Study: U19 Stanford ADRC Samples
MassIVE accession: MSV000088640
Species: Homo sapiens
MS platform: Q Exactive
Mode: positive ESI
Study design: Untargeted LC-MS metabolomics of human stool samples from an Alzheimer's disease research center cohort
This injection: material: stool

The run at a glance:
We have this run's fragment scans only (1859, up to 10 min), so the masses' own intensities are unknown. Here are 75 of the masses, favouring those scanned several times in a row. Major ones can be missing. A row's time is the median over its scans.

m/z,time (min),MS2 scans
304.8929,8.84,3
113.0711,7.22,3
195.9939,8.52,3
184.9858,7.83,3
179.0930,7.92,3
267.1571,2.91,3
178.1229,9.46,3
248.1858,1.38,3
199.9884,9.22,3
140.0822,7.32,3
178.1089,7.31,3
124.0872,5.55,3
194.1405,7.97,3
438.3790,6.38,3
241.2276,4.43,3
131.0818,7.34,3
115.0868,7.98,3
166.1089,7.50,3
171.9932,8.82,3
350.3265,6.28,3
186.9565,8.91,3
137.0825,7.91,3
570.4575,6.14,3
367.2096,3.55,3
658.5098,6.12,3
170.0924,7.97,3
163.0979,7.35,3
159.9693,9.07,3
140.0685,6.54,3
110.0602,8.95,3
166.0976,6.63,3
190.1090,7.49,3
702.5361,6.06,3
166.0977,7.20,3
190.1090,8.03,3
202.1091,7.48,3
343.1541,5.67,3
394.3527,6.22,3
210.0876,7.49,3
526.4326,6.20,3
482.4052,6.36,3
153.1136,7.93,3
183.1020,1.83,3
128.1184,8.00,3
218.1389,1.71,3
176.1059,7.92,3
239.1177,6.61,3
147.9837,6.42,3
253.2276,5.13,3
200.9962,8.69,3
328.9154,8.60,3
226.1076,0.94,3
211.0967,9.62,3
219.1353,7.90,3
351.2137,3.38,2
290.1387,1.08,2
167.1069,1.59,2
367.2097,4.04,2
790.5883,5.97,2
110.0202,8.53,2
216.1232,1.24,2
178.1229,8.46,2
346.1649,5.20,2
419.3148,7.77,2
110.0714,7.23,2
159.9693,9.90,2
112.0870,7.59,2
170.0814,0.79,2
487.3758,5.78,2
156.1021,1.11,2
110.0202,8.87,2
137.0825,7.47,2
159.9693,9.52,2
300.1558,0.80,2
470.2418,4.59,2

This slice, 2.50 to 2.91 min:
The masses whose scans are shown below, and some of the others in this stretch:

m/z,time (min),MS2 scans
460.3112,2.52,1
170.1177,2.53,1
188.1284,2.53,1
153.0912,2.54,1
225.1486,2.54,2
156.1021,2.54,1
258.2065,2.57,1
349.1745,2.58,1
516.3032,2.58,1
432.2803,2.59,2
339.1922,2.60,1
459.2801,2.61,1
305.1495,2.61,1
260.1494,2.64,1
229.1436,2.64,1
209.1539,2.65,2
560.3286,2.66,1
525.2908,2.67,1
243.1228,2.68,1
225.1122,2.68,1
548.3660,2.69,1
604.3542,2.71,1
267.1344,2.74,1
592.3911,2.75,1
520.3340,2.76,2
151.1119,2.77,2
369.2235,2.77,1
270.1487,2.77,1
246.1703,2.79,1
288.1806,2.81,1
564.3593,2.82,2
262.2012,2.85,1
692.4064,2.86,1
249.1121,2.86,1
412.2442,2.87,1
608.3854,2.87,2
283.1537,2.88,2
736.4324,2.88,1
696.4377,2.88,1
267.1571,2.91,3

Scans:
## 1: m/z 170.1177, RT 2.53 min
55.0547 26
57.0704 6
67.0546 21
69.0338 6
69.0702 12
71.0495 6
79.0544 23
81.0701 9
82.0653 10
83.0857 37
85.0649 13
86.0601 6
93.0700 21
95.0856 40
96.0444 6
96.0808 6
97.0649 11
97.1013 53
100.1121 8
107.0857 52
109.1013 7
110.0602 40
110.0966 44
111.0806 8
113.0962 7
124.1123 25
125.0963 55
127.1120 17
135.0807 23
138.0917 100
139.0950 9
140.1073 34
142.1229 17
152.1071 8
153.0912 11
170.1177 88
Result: The ion is C9H16NO2+.
Assigned peaks: 170.1177 = precursor; 153.0912 = C9H13O2+ (NH3 lost); 152.1071 = C9H14NO+ (H2O lost); 142.1229 = C8H16NO+ (CO lost); 140.1073 = C8H14NO+ (CH2O lost); 138.0917 = C8H12NO+ (CH4O lost); 135.0807 = C9H11O+ (H2O + NH3 lost); 127.1120 = C8H15O+ (HNCO lost); 125.0963 = C8H13O+ (CH3NO lost); 124.1123 = C8H14N+ (CH2O2 lost); 113.0962 = C7H13O+ (C2H3NO lost); 111.0806 = C7H11O+ (C2H5NO lost); 110.0966 = C7H12N+ (C2H4O2 lost); 110.0602 = C6H8NO+ (C3H8O lost); 109.1013 = C8H13+ (CH3NO2 lost); 107.0857 = C8H11+ (CH5NO2 lost); 100.1121 = C6H14N+ (C3H2O2 lost); 97.1013 = C7H13+ (C2H3NO2 lost); 97.0649 = C6H9O+ (C3H7NO lost); 96.0808 = C6H10N+ (C3H6O2 lost); 96.0444 = C5H6NO+ (C4H10O lost); 95.0856 = C7H11+ (C2H5NO2 lost); 93.0700 = C7H9+ (C2H7NO2 lost); 86.0601 = C4H8NO+ (C5H8O lost); 85.0649 = C5H9O+ (C4H7NO lost); 83.0857 = C6H11+ (C3H5NO2 lost); 82.0653 = C5H8N+ (C4H8O2 lost); 81.0701 = C6H9+ (C3H7NO2 lost); 79.0544 = C6H7+ (C3H9NO2 lost); 71.0495 = C4H7O+ (C5H9NO lost); 69.0702 = C5H9+ (C4H7NO2 lost); 69.0338 = C4H5O+ (C5H11NO lost); 67.0546 = C5H7+ (C4H9NO2 lost); 57.0704 = C4H9+ (C5H7NO2 lost); 55.0547 = C4H7+ (C5H9NO2 lost)

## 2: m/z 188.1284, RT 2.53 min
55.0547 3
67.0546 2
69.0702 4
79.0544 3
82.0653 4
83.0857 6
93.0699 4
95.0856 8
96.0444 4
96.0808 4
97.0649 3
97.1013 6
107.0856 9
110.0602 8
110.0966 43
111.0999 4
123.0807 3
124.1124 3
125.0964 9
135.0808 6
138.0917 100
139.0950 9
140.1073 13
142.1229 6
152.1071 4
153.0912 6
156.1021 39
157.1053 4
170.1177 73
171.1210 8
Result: Likely formula C9H17NO3 ([M+H]+, ion C9H18NO3+).
Assigned peaks: 170.1177 = C9H16NO2+ (H2O lost); 156.1021 = C8H14NO2+ (CH4O lost); 153.0912 = C9H13O2+ (H2O + NH3 lost); 142.1229 = C8H16NO+ (CH2O2 lost); 140.1073 = C8H14NO+ (CH4O2 lost); 138.0917 = C8H12NO+; 135.0808 = C9H11O+ (2 H2O + NH3 lost); 125.0964 = C8H13O+ (CH5NO2 lost); 110.0966 = C7H12N+ (C2H6O3 lost); 110.0602 = C6H8NO+; 107.0856 = C8H11+; 97.1013 = C7H13+ (C2H5NO3 lost); 96.0444 = C5H6NO+; 95.0856 = C7H11+ (C2H7NO3 lost); 93.0699 = C7H9+; 83.0857 = C6H11+ (C3H7NO3 lost); 82.0653 = C5H8N+ (C4H10O3 lost)

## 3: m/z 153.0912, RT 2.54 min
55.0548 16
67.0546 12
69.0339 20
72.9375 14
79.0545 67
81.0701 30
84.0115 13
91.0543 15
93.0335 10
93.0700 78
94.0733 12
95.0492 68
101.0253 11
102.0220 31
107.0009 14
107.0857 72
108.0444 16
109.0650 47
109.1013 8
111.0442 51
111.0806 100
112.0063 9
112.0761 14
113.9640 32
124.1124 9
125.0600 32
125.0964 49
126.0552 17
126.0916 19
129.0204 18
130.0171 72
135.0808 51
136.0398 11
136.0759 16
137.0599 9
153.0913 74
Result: The ion is C9H13O2+.
Assigned peaks: 153.0913 = precursor; 137.0599 = C8H9O2+ (CH4 lost); 135.0808 = C9H11O+ (H2O lost); 125.0964 = C8H13O+ (CO lost); 125.0600 = C7H9O2+ (C2H4 lost); 111.0806 = C7H11O+ (C2H2O lost); 111.0442 = C6H7O2+ (C3H6 lost); 109.1013 = C8H13+ (CO2 lost); 109.0650 = C7H9O+ (C2H4O lost); 107.0857 = C8H11+ (CH2O2 lost); 95.0492 = C6H7O+ (C3H6O lost); 93.0700 = C7H9+ (C2H4O2 lost); 93.0335 = C6H5O+ (C3H8O lost); 91.0543 = C7H7+ (C2H6O2 lost); 81.0701 = C6H9+ (C3H4O2 lost); 79.0545 = C6H7+ (C3H6O2 lost); 69.0339 = C4H5O+ (C5H8O lost); 67.0546 = C5H7+ (C4H6O2 lost); 55.0548 = C4H7+ (C5H6O2 lost)

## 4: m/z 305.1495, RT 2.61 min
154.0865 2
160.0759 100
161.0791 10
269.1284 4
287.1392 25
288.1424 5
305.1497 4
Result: Likely formula C16H20N2O4 ([M+H]+, ion C16H21N2O4+). Class: Indoles and derivatives.
Assigned peaks: 305.1497 = precursor; 287.1392 = C16H19N2O3+ (H2O lost); 269.1284 = C16H17N2O2+ (2 H2O lost); 160.0759 = C10H10NO+ (C6H11NO3 lost)
Possible structures for C16H20N2O4 [M+H]+ (probability): O=C(O)CCCCC(=O)NCCc1c[nH]c2ccc(O)cc12 (in silico) 0.20; none of these 0.80

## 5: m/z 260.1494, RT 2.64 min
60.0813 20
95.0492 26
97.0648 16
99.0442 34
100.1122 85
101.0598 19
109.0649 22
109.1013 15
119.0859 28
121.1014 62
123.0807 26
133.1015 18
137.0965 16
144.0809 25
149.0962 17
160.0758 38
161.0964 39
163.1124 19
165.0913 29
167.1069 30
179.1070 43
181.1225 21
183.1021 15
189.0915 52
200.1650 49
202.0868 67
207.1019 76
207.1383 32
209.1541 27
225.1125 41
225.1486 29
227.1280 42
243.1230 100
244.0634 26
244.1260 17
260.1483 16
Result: The ion is C12H22NO5+.
Assigned peaks: 260.1483 = precursor; 243.1230 = C12H19O5+ (NH3 lost); 225.1125 = C12H17O4+ (H2O + NH3 lost); 207.1019 = C12H15O3+ (2 H2O + NH3 lost); 189.0915 = C12H13O2+; 183.1021 = C10H15O3+ (C2H7NO2 lost); 181.1225 = C11H17O2+ (CH5NO3 lost); 179.1070 = C11H15O2+; 167.1069 = C10H15O2+ (C2H7NO3 lost); 165.0913 = C10H13O2+; 163.1124 = C11H15O+; 161.0964 = C11H13O+; 160.0758 = C10H10NO+; 149.0962 = C10H13O+; 137.0965 = C9H13O+ (C3H9NO4 lost); 133.1015 = C10H13+; 123.0807 = C8H11O+ (C4H11NO4 lost); 121.1014 = C9H13+ (C3H9NO5 lost); 119.0859 = C9H11+; 109.1013 = C8H13+ (C4H9NO5 lost); 109.0649 = C7H9O+ (C5H13NO4 lost); 101.0598 = C5H9O2+ (C7H13NO3 lost); 99.0442 = C5H7O2+ (C7H15NO3 lost); 97.0648 = C6H9O+ (C6H13NO4 lost); 95.0492 = C6H7O+ (C6H15NO4 lost)

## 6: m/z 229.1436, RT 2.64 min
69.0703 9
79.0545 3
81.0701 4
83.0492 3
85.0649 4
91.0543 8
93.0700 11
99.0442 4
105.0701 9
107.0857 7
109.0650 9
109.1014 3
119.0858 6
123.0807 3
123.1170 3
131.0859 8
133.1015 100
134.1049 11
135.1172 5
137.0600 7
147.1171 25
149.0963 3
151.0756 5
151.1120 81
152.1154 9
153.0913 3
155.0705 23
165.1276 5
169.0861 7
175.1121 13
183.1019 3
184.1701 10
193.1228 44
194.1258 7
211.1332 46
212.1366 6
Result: Likely formula C12H20O4 ([M+H]+, ion C12H21O4+).
Assigned peaks: 211.1332 = C12H19O3+ (H2O lost); 193.1228 = C12H17O2+ (2 H2O lost); 175.1121 = C12H15O+ (3 H2O lost); 169.0861 = C9H13O3+ (C3H8O lost); 165.1276 = C11H17O+ (CH2O2 + H2O lost); 155.0705 = C8H11O3+ (C4H10O lost); 151.1120 = C10H15O+ (C2H6O3 lost); 151.0756 = C9H11O2+; 147.1171 = C11H15+; 135.1172 = C10H15+ (C2H6O4 lost); 133.1015 = C10H13+; 131.0859 = C10H11+; 119.0858 = C9H11+; 109.0650 = C7H9O+ (C5H12O3 lost); 107.0857 = C8H11+ (C4H10O4 lost); 105.0701 = C8H9+; 93.0700 = C7H9+ (C5H12O4 lost); 91.0543 = C7H7+; 85.0649 = C5H9O+ (C7H12O3 lost); 81.0701 = C6H9+ (C6H12O4 lost); 69.0703 = C5H9+ (C7H12O4 lost)
Possible structures for C12H20O4 [M+H]+ (probability): 11-hydroxy-9,10-dihydrojasmonic acid, CC(O)CCCC1C(=O)CCC1CC(=O)O 0.09; 12-hydroxy-9,10-dihydrojasmonic acid, O=C(O)CC1CCC(=O)C1CCCCCO 0.06; CCC(O)CCC1C(=O)CCC1CC(=O)O (in silico) 0.03; none of these 0.82

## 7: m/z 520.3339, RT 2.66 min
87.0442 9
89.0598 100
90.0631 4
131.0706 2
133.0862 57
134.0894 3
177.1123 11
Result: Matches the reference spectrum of undecaethylene glycol. Formula C22H46O12, ion [M+NH4]+, structure OCCOCCOCCOCCOCCOCCOCCOCCOCCOCCOCCO. Compound class: Organooxygen compounds.
Assigned peaks: 177.1123 = C8H17O4+ (*CCOCCOCCOCCO); 133.0862 = C6H13O3+ (*CCOCCOCCO); 131.0706 = C6H11O3+; 89.0598 = C4H9O2+ (*CCOCCO); 87.0442 = C4H7O2+

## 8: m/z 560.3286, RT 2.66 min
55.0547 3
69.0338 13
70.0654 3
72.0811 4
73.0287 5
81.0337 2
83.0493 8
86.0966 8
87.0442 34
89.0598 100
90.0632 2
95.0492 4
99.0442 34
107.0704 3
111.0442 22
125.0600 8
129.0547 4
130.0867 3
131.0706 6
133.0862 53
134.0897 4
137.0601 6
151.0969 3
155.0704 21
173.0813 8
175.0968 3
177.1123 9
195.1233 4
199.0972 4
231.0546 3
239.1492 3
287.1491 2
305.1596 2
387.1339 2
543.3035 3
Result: Likely formula C24H46O13 ([M+NH4]+, ion C24H50NO13+).
Assigned peaks: 177.1123 = C8H17O4+; 173.0813 = C8H13O4+; 155.0704 = C8H11O3+; 137.0601 = C8H9O2+; 133.0862 = C6H13O3+; 131.0706 = C6H11O3+; 125.0600 = C7H9O2+; 111.0442 = C6H7O2+; 99.0442 = C5H7O2+; 89.0598 = C4H9O2+; 87.0442 = C4H7O2+; 83.0493 = C5H7O+; 73.0287 = C3H5O2+; 69.0338 = C4H5O+

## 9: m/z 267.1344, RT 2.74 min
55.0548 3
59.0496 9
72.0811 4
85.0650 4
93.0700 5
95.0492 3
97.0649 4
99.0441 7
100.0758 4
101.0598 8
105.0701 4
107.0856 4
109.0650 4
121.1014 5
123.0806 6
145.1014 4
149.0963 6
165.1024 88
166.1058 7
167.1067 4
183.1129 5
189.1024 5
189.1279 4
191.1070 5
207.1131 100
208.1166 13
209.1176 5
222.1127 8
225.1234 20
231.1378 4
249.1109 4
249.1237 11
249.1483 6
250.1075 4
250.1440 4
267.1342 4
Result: Likely formula C13H18N2O4 ([M+H]+, ion C13H19N2O4+).
Assigned peaks: 267.1342 = precursor; 249.1237 = C13H17N2O3+ (H2O lost); 225.1234 = C11H17N2O3+ (C2H2O lost); 222.1127 = C12H16NO3+ (CH3NO lost); 207.1131 = C11H15N2O2+ (C2H4O2 lost); 191.1070 = C12H15O2+ (CH4N2O2 lost); 189.1024 = C11H13N2O+ (C2H6O3 lost); 183.1129 = C9H15N2O2+ (C4H4O2 lost); 165.1024 = C9H13N2O+ (C4H6O3 lost); 149.0963 = C10H13O+ (C3H6N2O3 lost); 123.0806 = C8H11O+ (C5H8N2O3 lost); 121.1014 = C9H13+ (C4H6N2O4 lost); 109.0650 = C7H9O+ (C6H10N2O3 lost); 101.0598 = C5H9O2+ (C8H10N2O2 lost); 99.0441 = C5H7O2+ (C8H12N2O2 lost); 97.0649 = C6H9O+ (C7H10N2O3 lost); 93.0700 = C7H9+ (C6H10N2O4 lost); 85.0650 = C5H9O+ (C8H10N2O3 lost); 59.0496 = C3H7O+

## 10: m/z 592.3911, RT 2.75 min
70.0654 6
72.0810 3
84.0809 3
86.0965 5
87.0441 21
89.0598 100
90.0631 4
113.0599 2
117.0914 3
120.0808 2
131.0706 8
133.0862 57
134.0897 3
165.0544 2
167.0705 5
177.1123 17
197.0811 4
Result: Likely formula C26H54O13 ([M+NH4]+, ion C26H58NO13+). Class: Organooxygen compounds.
Assigned peaks: 177.1123 = C8H17O4+; 167.0705 = C9H11O3+; 133.0862 = C6H13O3+; 131.0706 = C6H11O3+; 89.0598 = C4H9O2+; 87.0441 = C4H7O2+
Possible structures for C26H54O13 [M+NH4]+ (probability): CCOCCOCCOCCOCCOCCOCCOCCOCCOCCOCCOCCOCCO 0.16; OCCOCCOCCOCCOCCOCCCCOCCOCCOCCOCCOCCOCCO 0.09; none of these 0.75

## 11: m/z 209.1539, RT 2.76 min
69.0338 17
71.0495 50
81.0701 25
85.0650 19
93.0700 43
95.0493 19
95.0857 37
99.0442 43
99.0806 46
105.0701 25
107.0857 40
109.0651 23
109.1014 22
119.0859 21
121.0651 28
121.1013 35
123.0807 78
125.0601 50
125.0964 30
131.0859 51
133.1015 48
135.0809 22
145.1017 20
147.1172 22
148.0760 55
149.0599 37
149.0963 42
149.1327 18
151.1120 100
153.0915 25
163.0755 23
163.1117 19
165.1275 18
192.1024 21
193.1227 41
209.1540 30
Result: Likely formula C13H20O2 ([M+H]+, ion C13H21O2+).
Assigned peaks: 209.1540 = precursor; 193.1227 = C12H17O2+ (CH4 lost); 165.1275 = C11H17O+ (C2H4O lost); 163.1117 = C11H15O+ (C2H6O lost); 153.0915 = C9H13O2+ (C4H8 lost); 151.1120 = C10H15O+ (C3H6O lost); 149.1327 = C11H17+ (C2H4O2 lost); 149.0963 = C10H13O+ (C3H8O lost); 147.1172 = C11H15+ (C2H6O2 lost); 145.1017 = C11H13+; 135.0809 = C9H11O+ (C4H10O lost); 133.1015 = C10H13+ (C3H8O2 lost); 131.0859 = C10H11+; 125.0964 = C8H13O+ (C5H8O lost); 125.0601 = C7H9O2+ (C6H12 lost); 123.0807 = C8H11O+ (C5H10O lost); 121.1013 = C9H13+ (C4H8O2 lost); 121.0651 = C8H9O+ (C5H12O lost); 119.0859 = C9H11+ (C4H10O2 lost); 109.1014 = C8H13+ (C5H8O2 lost); 109.0651 = C7H9O+ (C6H12O lost); 107.0857 = C8H11+ (C5H10O2 lost); 105.0701 = C8H9+ (C5H12O2 lost); 99.0806 = C6H11O+ (C7H10O lost); 99.0442 = C5H7O2+ (C8H14 lost); 95.0857 = C7H11+ (C6H10O2 lost); 95.0493 = C6H7O+ (C7H14O lost); 93.0700 = C7H9+ (C6H12O2 lost); 85.0650 = C5H9O+ (C8H12O lost); 81.0701 = C6H9+ (C7H12O2 lost); 71.0495 = C4H7O+ (C9H14O lost); 69.0338 = C4H5O+ (C9H16O lost)

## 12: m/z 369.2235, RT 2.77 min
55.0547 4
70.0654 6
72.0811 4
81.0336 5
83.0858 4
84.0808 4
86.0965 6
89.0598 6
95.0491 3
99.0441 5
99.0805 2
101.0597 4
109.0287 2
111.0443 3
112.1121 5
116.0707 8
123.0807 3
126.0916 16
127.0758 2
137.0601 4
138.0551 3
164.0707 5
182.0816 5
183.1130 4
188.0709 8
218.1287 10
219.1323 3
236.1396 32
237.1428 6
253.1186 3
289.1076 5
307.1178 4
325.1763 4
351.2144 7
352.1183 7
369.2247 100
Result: Losses from the precursor: H2O to 351.2144. Small ions: 138.0551 C7H8NO2+, 137.0601 C8H9O2+, 127.0758 C7H11O2+, 126.0916 C7H12NO+, 123.0807 C8H11O+, 116.0707 C5H10NO2+, 112.1121 C7H14N+, 111.0443 C6H7O2+, 109.0287 C6H5O2+, 101.0597 C5H9O2+, 99.0805 C6H11O+, 99.0441 C5H7O2+, 95.0491 C6H7O+, 89.0598 C4H9O2+, 86.0965 C5H12N+, 84.0808 C5H10N+, 83.0858 C6H11+, 81.0336 C5H5O+, 72.0811 C4H10N+, 70.0654 C4H8N+, 55.0547 C4H7+. Possible markers: 89.0598 (polyethylene glycol unit), 86.0965 (leucine or isoleucine immonium), 70.0654 (proline immonium).

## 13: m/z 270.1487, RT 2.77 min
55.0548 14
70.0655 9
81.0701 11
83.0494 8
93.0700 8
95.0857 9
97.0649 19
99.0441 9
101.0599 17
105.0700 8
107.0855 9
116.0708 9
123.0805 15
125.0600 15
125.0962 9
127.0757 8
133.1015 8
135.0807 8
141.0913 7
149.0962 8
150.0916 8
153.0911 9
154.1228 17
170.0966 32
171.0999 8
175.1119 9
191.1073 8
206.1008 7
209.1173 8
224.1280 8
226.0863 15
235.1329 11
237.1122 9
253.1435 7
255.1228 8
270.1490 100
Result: Best ion formula, uncertain: C17H20NO2+.
Assigned peaks: 270.1490 = precursor; 226.0863 = C14H12NO2+ (C3H8 lost); 191.1073 = C12H15O2+ (C5H5N lost); 175.1119 = C12H15O+ (C5H5NO lost); 170.0966 = C12H12N+ (C5H8O2 lost); 154.1228 = C9H16NO+ (C8H4O lost); 153.0911 = C9H13O2+ (C8H7N lost); 150.0916 = C9H12NO+ (C8H8O lost); 149.0962 = C10H13O+ (C7H7NO lost); 141.0913 = C8H13O2+ (C9H7N lost); 135.0807 = C9H11O+ (C8H9NO lost); 133.1015 = C10H13+ (C7H7NO2 lost); 127.0757 = C7H11O2+ (C10H9N lost); 125.0962 = C8H13O+ (C9H7NO lost); 125.0600 = C7H9O2+ (C10H11N lost); 123.0805 = C8H11O+ (C9H9NO lost); 116.0708 = C5H10NO2+ (C12H10 lost); 107.0855 = C8H11+ (C9H9NO2 lost); 105.0700 = C8H9+ (C9H11NO2 lost); 101.0599 = C5H9O2+ (C12H11N lost); 99.0441 = C5H7O2+ (C12H13N lost); 97.0649 = C6H9O+ (C11H11NO lost); 95.0857 = C7H11+ (C10H9NO2 lost); 93.0700 = C7H9+ (C10H11NO2 lost); 83.0494 = C5H7O+ (C12H13NO lost); 81.0701 = C6H9+ (C11H11NO2 lost); 70.0655 = C4H8N+; 55.0548 = C4H7+

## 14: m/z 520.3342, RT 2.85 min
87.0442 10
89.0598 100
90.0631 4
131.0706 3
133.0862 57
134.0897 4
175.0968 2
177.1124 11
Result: C22H46O12, seen as [M+NH4]+. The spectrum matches undecaethylene glycol, OCCOCCOCCOCCOCCOCCOCCOCCOCCOCCOCCO (MSI level 2). (Organic oxygen compounds > Organooxygen compounds).
Assigned peaks: 177.1124 = C8H17O4+ (*CCOCCOCCOCCO); 175.0968 = C8H15O4+; 133.0862 = C6H13O3+ (*CCOCCOCCO); 131.0706 = C6H11O3+; 89.0598 = C4H9O2+ (*CCOCCO); 87.0442 = C4H7O2+

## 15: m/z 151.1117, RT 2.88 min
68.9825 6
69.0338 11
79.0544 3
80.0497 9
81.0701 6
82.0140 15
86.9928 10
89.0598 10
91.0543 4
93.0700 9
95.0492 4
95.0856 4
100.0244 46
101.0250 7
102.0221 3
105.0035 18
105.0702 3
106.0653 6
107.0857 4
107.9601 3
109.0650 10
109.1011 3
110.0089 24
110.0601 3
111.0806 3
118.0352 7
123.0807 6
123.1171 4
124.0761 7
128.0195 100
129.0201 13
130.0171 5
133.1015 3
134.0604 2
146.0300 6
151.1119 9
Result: The ion is C10H15O+. Some main peaks are unassigned, so the spectrum may be mixed.

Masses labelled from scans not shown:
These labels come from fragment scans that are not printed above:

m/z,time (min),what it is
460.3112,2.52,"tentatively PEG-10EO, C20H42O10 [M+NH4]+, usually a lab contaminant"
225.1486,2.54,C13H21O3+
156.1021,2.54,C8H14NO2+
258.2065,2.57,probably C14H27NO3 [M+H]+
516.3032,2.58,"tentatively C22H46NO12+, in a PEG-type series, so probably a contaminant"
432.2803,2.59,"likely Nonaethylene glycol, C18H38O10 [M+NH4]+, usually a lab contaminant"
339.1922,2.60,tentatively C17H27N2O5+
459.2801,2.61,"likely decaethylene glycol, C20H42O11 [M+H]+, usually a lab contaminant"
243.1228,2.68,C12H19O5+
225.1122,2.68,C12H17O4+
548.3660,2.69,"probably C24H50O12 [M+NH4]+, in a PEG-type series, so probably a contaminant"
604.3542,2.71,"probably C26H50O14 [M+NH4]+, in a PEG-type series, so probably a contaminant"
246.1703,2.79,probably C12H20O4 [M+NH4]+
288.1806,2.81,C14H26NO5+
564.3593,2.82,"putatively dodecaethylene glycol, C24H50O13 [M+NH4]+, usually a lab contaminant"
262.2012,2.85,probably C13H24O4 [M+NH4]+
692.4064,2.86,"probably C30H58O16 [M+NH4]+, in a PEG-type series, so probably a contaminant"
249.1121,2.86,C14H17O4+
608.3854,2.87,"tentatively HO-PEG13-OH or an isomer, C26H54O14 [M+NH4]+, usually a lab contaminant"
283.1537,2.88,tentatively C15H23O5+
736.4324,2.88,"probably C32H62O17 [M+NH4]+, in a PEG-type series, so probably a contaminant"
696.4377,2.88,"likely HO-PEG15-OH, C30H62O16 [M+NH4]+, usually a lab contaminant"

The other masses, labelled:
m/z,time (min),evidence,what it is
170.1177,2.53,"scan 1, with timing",probably [M+H-H2O]+ of the molecule that gives 188.1284 (C9H17NO3)
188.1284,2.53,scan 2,probably C9H17NO3 [M+H]+
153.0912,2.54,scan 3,C9H13O2+
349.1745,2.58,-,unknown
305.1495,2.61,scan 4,probably C16H20N2O4 [M+H]+
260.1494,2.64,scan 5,C12H22NO5+
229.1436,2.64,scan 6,probably C12H20O4 [M+H]+
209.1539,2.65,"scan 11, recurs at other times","probably C13H20O2 [M+H]+ (perhaps background, or a peak's tail)"
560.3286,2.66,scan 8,"probably C24H46O13 [M+NH4]+, in a PEG-type series, so probably a contaminant"
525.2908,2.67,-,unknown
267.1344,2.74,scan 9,probably C13H18N2O4 [M+H]+
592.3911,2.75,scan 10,"probably C26H54O13 [M+NH4]+, in a PEG-type series, so probably a contaminant"
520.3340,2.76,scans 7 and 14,"putatively undecaethylene glycol, C22H46O12 [M+NH4]+, usually a lab contaminant"
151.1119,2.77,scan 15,probably C10H15O+ (the spectrum may be mixed)
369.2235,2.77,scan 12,unknown
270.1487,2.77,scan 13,tentatively C17H20NO2+
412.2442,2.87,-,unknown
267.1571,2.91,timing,probably [M+Na]+ of the molecule that gives 262.2012 (C13H24O4)

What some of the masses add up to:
- At 2.53 min, 2 masses probably come from one molecule, C9H17NO3: 188.1284 [M+H]+ and 170.1177 [M+H-H2O]+.
- At 2.85 min, 2 masses probably come from one molecule, C13H24O4: 262.2012 [M+NH4]+ and 267.1571 [M+Na]+.